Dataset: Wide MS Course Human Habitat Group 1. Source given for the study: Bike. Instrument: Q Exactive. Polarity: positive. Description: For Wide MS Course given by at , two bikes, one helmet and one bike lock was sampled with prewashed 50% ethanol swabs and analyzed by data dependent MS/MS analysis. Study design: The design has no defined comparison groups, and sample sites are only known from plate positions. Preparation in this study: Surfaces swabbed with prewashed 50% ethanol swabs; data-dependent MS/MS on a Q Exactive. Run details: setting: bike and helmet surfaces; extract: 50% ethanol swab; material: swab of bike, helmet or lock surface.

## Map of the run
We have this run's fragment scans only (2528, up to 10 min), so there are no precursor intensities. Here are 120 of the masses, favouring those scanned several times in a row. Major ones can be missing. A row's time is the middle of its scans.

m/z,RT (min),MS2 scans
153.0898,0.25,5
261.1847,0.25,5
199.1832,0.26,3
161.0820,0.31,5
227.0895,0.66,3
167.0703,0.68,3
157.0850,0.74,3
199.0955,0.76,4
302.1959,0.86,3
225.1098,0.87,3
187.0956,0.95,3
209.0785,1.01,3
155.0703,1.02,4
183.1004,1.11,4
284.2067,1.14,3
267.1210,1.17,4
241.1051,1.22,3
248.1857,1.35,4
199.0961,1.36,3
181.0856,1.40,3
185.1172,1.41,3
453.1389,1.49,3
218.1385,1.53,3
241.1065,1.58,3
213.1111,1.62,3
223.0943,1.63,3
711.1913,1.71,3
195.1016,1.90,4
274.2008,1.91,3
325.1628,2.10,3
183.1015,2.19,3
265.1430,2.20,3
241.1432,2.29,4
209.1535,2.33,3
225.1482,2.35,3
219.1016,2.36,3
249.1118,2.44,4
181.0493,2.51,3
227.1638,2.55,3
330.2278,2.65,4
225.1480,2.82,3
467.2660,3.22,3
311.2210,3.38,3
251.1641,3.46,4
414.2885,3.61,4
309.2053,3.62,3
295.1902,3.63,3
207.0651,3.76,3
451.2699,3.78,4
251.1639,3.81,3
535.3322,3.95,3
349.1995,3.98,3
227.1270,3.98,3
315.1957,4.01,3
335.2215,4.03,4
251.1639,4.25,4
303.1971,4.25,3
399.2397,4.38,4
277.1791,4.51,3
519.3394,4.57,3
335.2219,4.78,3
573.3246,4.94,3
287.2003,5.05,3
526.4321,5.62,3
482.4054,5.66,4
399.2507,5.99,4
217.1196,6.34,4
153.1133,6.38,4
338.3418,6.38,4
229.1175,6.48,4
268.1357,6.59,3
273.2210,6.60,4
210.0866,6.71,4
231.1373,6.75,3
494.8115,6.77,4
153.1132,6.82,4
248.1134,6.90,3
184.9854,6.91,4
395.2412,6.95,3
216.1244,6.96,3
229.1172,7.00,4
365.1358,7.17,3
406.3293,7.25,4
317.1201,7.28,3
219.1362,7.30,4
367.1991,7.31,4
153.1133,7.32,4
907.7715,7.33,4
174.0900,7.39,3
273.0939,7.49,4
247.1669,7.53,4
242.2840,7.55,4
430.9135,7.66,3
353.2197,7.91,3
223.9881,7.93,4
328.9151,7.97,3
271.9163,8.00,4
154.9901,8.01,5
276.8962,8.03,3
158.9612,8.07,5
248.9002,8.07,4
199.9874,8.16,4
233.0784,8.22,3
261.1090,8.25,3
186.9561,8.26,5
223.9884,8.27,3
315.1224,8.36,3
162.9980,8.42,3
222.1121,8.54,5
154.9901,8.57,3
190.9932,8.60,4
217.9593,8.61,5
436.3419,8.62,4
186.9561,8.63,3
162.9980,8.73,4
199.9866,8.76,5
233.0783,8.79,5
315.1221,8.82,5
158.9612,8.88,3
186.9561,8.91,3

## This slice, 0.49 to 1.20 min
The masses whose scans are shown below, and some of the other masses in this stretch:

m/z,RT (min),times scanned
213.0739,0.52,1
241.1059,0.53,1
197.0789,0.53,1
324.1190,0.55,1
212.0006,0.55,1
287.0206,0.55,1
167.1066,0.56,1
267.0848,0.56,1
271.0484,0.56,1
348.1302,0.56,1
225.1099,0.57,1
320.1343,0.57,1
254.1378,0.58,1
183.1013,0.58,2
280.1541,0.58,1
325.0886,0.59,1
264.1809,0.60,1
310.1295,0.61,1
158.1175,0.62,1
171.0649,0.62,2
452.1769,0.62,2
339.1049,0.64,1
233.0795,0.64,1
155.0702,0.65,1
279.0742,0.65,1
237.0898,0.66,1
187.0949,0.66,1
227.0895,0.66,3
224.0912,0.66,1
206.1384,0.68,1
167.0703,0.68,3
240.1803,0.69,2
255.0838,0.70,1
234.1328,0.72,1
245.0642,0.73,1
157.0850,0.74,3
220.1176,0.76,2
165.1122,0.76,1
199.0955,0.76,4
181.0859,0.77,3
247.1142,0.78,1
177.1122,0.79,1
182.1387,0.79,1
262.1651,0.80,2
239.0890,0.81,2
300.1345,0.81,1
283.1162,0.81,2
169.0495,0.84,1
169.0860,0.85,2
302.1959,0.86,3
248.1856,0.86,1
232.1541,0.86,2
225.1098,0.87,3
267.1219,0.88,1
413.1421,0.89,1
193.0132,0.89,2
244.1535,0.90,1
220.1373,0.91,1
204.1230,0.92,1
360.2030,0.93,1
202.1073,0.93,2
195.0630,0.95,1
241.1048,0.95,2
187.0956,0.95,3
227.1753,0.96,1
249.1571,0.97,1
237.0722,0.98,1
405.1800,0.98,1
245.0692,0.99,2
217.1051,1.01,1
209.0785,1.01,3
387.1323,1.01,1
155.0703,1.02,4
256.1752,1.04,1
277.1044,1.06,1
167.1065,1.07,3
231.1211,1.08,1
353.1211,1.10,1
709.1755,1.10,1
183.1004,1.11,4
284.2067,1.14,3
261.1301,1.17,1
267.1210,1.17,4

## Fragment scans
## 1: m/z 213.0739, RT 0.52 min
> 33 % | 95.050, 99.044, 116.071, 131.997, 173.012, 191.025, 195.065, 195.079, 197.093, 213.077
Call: Low-mass fragments fit 99.044 C5H7O2+.

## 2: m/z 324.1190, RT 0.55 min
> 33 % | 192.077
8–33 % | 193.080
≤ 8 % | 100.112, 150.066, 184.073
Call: Neutral losses: C5H8O4 to 192.077. Ranked ion formulas (unconfirmed): C14H18N3O6+, score 0.76. The first would be C14H17N3O6 as [M+H]+. If C14H18N3O6+: peaks explained: 192.077 C9H10N3O2+, 150.066 C7H8N3O+.

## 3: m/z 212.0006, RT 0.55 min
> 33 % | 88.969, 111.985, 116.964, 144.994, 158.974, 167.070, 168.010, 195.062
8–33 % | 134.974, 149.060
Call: Probably not a sample metabolite as such: iron adduct ion, FeC7H10NO3+. Estimated probability 0.93.

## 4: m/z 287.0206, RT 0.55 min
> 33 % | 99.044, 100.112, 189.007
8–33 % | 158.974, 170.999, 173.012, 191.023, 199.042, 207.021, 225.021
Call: Low-mass fragments fit 99.044 C5H7O2+.

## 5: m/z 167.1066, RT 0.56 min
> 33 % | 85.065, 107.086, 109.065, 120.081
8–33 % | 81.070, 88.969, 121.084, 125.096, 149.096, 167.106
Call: Neutral losses: C2H4O2 to 107.086. Low-mass fragments fit 120.081 C8H10N+, 109.065 C7H9O+, 107.086 C8H11+, 85.065 C5H9O+, 81.070 C6H9+. Commonly read as 120.081 (phenylalanine immonium), though other structures fit.

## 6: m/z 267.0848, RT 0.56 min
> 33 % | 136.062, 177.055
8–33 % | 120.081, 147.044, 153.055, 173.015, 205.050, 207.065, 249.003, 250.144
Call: Neutral losses: C2H4O2 to 207.065. Low-mass fragments fit 153.055 C8H9O3+, 136.062 C5H6N5+, 120.081 C8H10N+. Commonly read as 136.062 (protonated adenine), 120.081 (phenylalanine immonium), though other structures fit.

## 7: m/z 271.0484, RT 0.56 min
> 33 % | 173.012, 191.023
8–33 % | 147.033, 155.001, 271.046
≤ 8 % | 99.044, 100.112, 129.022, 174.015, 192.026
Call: Reads as metal adduct ion. Estimated probability 0.67.

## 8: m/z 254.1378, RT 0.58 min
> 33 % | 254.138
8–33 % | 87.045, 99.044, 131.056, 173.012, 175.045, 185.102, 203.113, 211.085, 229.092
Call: Tentative composition C13H20NO4+. A better scan would help confirm this.

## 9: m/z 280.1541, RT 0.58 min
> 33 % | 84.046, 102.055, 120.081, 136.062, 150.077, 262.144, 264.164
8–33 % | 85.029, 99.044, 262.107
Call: Neutral losses: H2O to 262.144. Low-mass fragments fit 150.077 C6H8N5+, 136.062 C5H6N5+, 120.081 C8H10N+, 102.055 C4H8NO2+, 99.044 C5H7O2+, 85.029 C4H5O2+. Commonly read as 136.062 (protonated adenine), 120.081 (phenylalanine immonium), though other structures fit.

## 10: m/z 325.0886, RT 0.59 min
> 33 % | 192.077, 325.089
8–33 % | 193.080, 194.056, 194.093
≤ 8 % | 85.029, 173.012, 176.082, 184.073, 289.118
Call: Tentative composition C13H18NaO8+. Estimated probability 0.85.
Assigned peaks: 85.029 C4H5O2+; 325.089 precursor

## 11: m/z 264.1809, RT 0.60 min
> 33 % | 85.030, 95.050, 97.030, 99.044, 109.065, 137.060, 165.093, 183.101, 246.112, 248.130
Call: No annotation.

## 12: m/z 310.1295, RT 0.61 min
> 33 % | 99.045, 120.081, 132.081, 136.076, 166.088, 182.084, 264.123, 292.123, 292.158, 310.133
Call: Low-mass fragments fit 136.076 C8H10NO+, 132.081 C9H10N+, 120.081 C8H10N+, 99.045 C5H7O2+. Commonly read as 136.076 (tyrosine immonium), 120.081 (phenylalanine immonium), though other structures fit.

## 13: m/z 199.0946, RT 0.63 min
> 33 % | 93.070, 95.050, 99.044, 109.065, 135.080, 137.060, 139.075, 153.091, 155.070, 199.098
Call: Low-mass fragments fit 155.070 C8H11O3+.

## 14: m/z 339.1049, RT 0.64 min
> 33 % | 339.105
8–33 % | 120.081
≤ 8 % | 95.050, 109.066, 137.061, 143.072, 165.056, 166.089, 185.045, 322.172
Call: Low-mass fragments fit 120.081 C8H10N+, 95.050 C6H7O+. Commonly read as 120.081 (phenylalanine immonium), though other structures fit.

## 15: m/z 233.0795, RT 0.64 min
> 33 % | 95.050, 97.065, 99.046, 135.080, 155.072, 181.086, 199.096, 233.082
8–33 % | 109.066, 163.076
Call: Low-mass fragments fit 97.065 C6H9O+, 95.050 C6H7O+.

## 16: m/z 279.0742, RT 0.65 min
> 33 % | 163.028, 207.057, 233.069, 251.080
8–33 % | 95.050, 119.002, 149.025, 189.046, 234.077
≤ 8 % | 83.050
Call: Reads as metal adduct ion. Estimated probability 0.60.

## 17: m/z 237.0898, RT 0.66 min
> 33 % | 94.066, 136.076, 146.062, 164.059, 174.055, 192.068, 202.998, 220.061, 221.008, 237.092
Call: Neutral losses: CH3NO to 192.068. Low-mass fragments fit 94.066 C6H8N+.

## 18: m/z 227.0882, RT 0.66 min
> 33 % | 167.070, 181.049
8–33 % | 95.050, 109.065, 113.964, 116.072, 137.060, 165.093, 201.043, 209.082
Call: No confident match or formula.

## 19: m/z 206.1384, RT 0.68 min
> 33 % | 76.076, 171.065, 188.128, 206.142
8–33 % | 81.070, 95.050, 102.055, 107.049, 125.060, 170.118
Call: Neutral losses: H2O to 188.128, 2 H2O to 170.118. Low-mass fragments fit 102.055 C4H8NO2+, 76.076 C3H10NO+.

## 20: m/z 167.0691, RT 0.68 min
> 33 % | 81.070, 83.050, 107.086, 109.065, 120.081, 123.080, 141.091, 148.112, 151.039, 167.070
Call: Low-mass fragments fit 109.065 C7H9O+, 107.086 C8H11+, 83.050 C5H7O+, 81.070 C6H9+.

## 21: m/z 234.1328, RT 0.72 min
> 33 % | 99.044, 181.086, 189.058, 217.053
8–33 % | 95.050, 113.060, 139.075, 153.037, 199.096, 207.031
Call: Tentative composition C10H20NO5+. Another ion of the same compound would help confirm this. Much of the strong signal is not assigned to this ion.

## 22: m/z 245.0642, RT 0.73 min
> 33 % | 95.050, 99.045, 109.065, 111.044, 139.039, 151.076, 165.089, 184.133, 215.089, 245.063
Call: Low-mass fragments fit 139.039 C7H7O3+, 111.044 C6H7O2+, 109.065 C7H9O+, 95.050 C6H7O+.

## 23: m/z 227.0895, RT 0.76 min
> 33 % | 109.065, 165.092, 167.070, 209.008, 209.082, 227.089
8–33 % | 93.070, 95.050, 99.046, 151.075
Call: Tentative composition C9H16NaO5+. Another ion of the same compound would help confirm this.

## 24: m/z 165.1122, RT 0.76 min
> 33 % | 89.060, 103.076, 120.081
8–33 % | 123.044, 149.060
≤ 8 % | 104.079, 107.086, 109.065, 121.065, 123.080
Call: Low-mass fragments fit 120.081 C8H10N+, 103.076 C5H11O2+, 89.060 C4H9O2+. Commonly read as 120.081 (phenylalanine immonium), 89.060 (polyethylene glycol unit), though other structures fit.

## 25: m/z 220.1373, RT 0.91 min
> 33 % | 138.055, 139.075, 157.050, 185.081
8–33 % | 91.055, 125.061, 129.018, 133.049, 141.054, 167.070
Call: Unknown.

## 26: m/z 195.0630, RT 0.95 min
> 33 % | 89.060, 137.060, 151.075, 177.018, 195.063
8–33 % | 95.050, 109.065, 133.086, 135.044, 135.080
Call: Low-mass fragments fit 109.065 C7H9O+, 95.050 C6H7O+, 89.060 C4H9O2+. Commonly read as 89.060 (polyethylene glycol unit), though other structures fit.

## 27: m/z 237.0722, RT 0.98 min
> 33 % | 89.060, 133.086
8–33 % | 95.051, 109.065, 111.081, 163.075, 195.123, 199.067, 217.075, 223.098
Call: Tentative composition C10H14NaO5+. Another ion of the same compound would help confirm this. Estimated probability 0.65.
Assigned peaks: 89.060 C4H9O2+; 109.065 C7H9O+; 111.081 C7H11O+; 163.075 C10H11O2+

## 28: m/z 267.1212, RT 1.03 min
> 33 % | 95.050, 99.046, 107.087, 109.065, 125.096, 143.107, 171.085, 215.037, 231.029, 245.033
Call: Low-mass fragments fit 143.107 C8H15O2+, 109.065 C7H9O+, 95.050 C6H7O+.

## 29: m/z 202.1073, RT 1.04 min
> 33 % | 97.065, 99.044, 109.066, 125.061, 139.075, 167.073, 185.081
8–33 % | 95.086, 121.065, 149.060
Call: The ion is C9H16NO4+.

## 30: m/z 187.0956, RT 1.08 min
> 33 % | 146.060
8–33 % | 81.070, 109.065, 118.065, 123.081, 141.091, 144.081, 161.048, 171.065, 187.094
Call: C9H15O4+; most likely C9H14O4 as [M+H]+. No structure assigned. Much of the strong signal is not assigned to this ion.

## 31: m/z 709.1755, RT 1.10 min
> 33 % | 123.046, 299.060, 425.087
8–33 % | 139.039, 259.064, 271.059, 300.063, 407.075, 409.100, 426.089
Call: Tentatively Epicatechin-(2alpha->7,4alpha->8)-epicatechin 3-arabinoside, Oc1cc(O)c2c(c1)OC1(c3ccc(O)c(O)c3)Oc3cc(O)c4c(c3C2C1OC1OCC(O)C(O)C1O)OC(c1ccc(O)c(O)c1)C(O)C4 or a related isomer (C35H32O16, [M+H]+). Estimated probability 0.52.
Assigned peaks: 139.039 C7H7O3+; 299.060 C9H15O11+; 407.075 C22H15O8+; 425.087 C22H17O9+
Candidates for C35H32O16 [M+H]+, with the chance of each: Epicatechin-(2alpha->7,4alpha->8)-epicatechin 3-arabinoside, Oc1cc(O)c2c(c1)OC1(c3ccc(O)c(O)c3)Oc3cc(O)c4c(c3C2C1OC1OCC(O)C(O)C1O)OC(c1ccc(O)c(O)c1)C(O)C4, p=0.41; Oc1cc(O)c2c(c1)OC1(c3ccc(O)c(O)c3)Oc3cc(O)c4c(c3C2C1O)OC(c1ccc(O)c(O)c1)C(OC1OCC(O)C(O)C1O)C4 (in silico), p=0.06; not listed, p=0.53

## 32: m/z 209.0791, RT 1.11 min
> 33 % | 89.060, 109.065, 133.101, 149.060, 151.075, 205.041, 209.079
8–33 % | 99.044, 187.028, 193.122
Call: Low-mass fragments fit 109.065 C7H9O+, 99.044 C5H7O2+, 89.060 C4H9O2+. Commonly read as 89.060 (polyethylene glycol unit), though other structures fit.

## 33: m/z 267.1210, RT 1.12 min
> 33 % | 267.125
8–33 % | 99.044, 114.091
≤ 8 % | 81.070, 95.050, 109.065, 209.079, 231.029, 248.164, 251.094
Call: Low-mass fragments fit 114.091 C6H12NO+, 109.065 C7H9O+, 99.044 C5H7O2+, 95.050 C6H7O+, 81.070 C6H9+.

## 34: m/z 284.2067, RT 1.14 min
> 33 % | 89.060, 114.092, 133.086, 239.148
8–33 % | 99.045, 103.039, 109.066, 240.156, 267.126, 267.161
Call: The ion is C12H30NO6+. A better scan would help confirm this. Estimated probability 0.96.
Assigned peaks: 89.060 C4H9O2+; 103.039 C4H7O3+; 239.148 C10H23O6+

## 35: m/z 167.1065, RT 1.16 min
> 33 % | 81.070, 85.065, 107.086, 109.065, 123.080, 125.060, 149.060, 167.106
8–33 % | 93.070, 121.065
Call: C10H15O2+; most likely C10H14O2 as [M+H]+. No structure assigned. Estimated probability 0.83.
Assigned peaks: 81.070 C6H9+; 85.065 C5H9O+; 93.070 C7H9+; 107.086 C8H11+; 109.065 C7H9O+; 121.065 C8H9O+; 125.060 C7H9O2+; 167.106 precursor

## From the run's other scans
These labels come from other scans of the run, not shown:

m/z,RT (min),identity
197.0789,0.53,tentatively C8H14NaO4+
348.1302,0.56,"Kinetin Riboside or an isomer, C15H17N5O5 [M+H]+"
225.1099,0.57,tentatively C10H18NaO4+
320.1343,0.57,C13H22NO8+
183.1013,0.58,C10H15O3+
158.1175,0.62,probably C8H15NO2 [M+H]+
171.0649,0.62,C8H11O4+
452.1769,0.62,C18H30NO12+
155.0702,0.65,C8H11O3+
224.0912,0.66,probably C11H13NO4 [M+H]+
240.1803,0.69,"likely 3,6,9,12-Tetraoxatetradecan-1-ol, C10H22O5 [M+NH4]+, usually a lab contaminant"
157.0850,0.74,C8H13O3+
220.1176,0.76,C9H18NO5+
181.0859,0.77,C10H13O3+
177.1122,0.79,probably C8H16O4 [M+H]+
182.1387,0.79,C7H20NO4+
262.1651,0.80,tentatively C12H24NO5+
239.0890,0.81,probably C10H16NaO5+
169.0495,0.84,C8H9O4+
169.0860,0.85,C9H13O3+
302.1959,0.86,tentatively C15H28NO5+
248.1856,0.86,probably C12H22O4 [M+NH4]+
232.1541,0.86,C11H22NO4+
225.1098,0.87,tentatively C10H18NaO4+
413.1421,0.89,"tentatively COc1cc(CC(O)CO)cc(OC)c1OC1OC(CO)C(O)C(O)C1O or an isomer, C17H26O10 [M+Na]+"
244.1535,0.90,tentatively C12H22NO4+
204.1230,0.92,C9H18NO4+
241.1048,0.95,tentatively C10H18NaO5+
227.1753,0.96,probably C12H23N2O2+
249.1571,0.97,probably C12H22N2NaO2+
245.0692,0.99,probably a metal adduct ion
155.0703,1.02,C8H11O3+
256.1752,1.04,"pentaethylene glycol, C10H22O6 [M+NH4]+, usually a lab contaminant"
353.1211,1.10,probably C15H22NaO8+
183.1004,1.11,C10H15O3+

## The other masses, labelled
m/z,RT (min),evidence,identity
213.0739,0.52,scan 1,unlabelled
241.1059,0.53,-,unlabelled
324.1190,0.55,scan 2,unlabelled
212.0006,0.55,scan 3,probably an iron adduct ion
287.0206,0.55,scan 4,unlabelled
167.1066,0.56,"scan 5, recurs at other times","unlabelled (perhaps background, or a peak's tail)"
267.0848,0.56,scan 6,unlabelled
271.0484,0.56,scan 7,probably a metal adduct ion
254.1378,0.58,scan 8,tentatively C13H20NO4+
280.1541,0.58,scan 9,unlabelled
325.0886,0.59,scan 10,tentatively C13H18NaO8+
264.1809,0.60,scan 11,unlabelled
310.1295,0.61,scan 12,unlabelled
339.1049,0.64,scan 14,unlabelled
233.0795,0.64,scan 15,unlabelled
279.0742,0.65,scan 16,probably a metal adduct ion
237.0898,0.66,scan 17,unlabelled
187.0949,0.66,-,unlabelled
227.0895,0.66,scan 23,tentatively C9H16NaO5+
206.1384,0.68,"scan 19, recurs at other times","unlabelled (perhaps background, or a peak's tail)"
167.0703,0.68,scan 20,unlabelled
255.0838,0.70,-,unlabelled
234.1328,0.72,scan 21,tentatively C10H20NO5+ (the spectrum may be mixed)
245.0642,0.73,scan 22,unlabelled
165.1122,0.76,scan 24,unlabelled
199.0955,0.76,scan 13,unlabelled
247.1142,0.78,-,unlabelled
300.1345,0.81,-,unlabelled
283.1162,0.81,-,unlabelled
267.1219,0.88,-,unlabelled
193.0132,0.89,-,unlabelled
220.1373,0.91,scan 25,unlabelled
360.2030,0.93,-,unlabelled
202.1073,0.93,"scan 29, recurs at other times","probably C9H16NO4+ (perhaps background, or a peak's tail)"
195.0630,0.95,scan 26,unlabelled
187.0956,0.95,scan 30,probably C9H14O4 [M+H]+ (the spectrum may be mixed)
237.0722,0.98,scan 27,tentatively C10H14NaO5+
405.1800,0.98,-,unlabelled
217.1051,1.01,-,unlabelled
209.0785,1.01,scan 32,unlabelled
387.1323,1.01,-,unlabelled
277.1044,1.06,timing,"probably [M+K]+ of the molecule that gives 256.1752 (pentaethylene glycol), usually a lab contaminant"
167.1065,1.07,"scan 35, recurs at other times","probably C10H14O2 [M+H]+ (perhaps background, or a peak's tail)"
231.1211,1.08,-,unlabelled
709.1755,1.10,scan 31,"tentatively Epicatechin-(2alpha->7,4alpha->8)-epicatechin 3-arabinoside or an isomer, C35H32O16 [M+H]+"
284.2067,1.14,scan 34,probably C12H30NO6+
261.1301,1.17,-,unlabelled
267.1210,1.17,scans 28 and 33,unlabelled

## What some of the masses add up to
- At 1.04 min, 2 masses probably come from one molecule, pentaethylene glycol (C10H22O6), usually a lab contaminant: 256.1752 [M+NH4]+ and 277.1044 [M+K]+.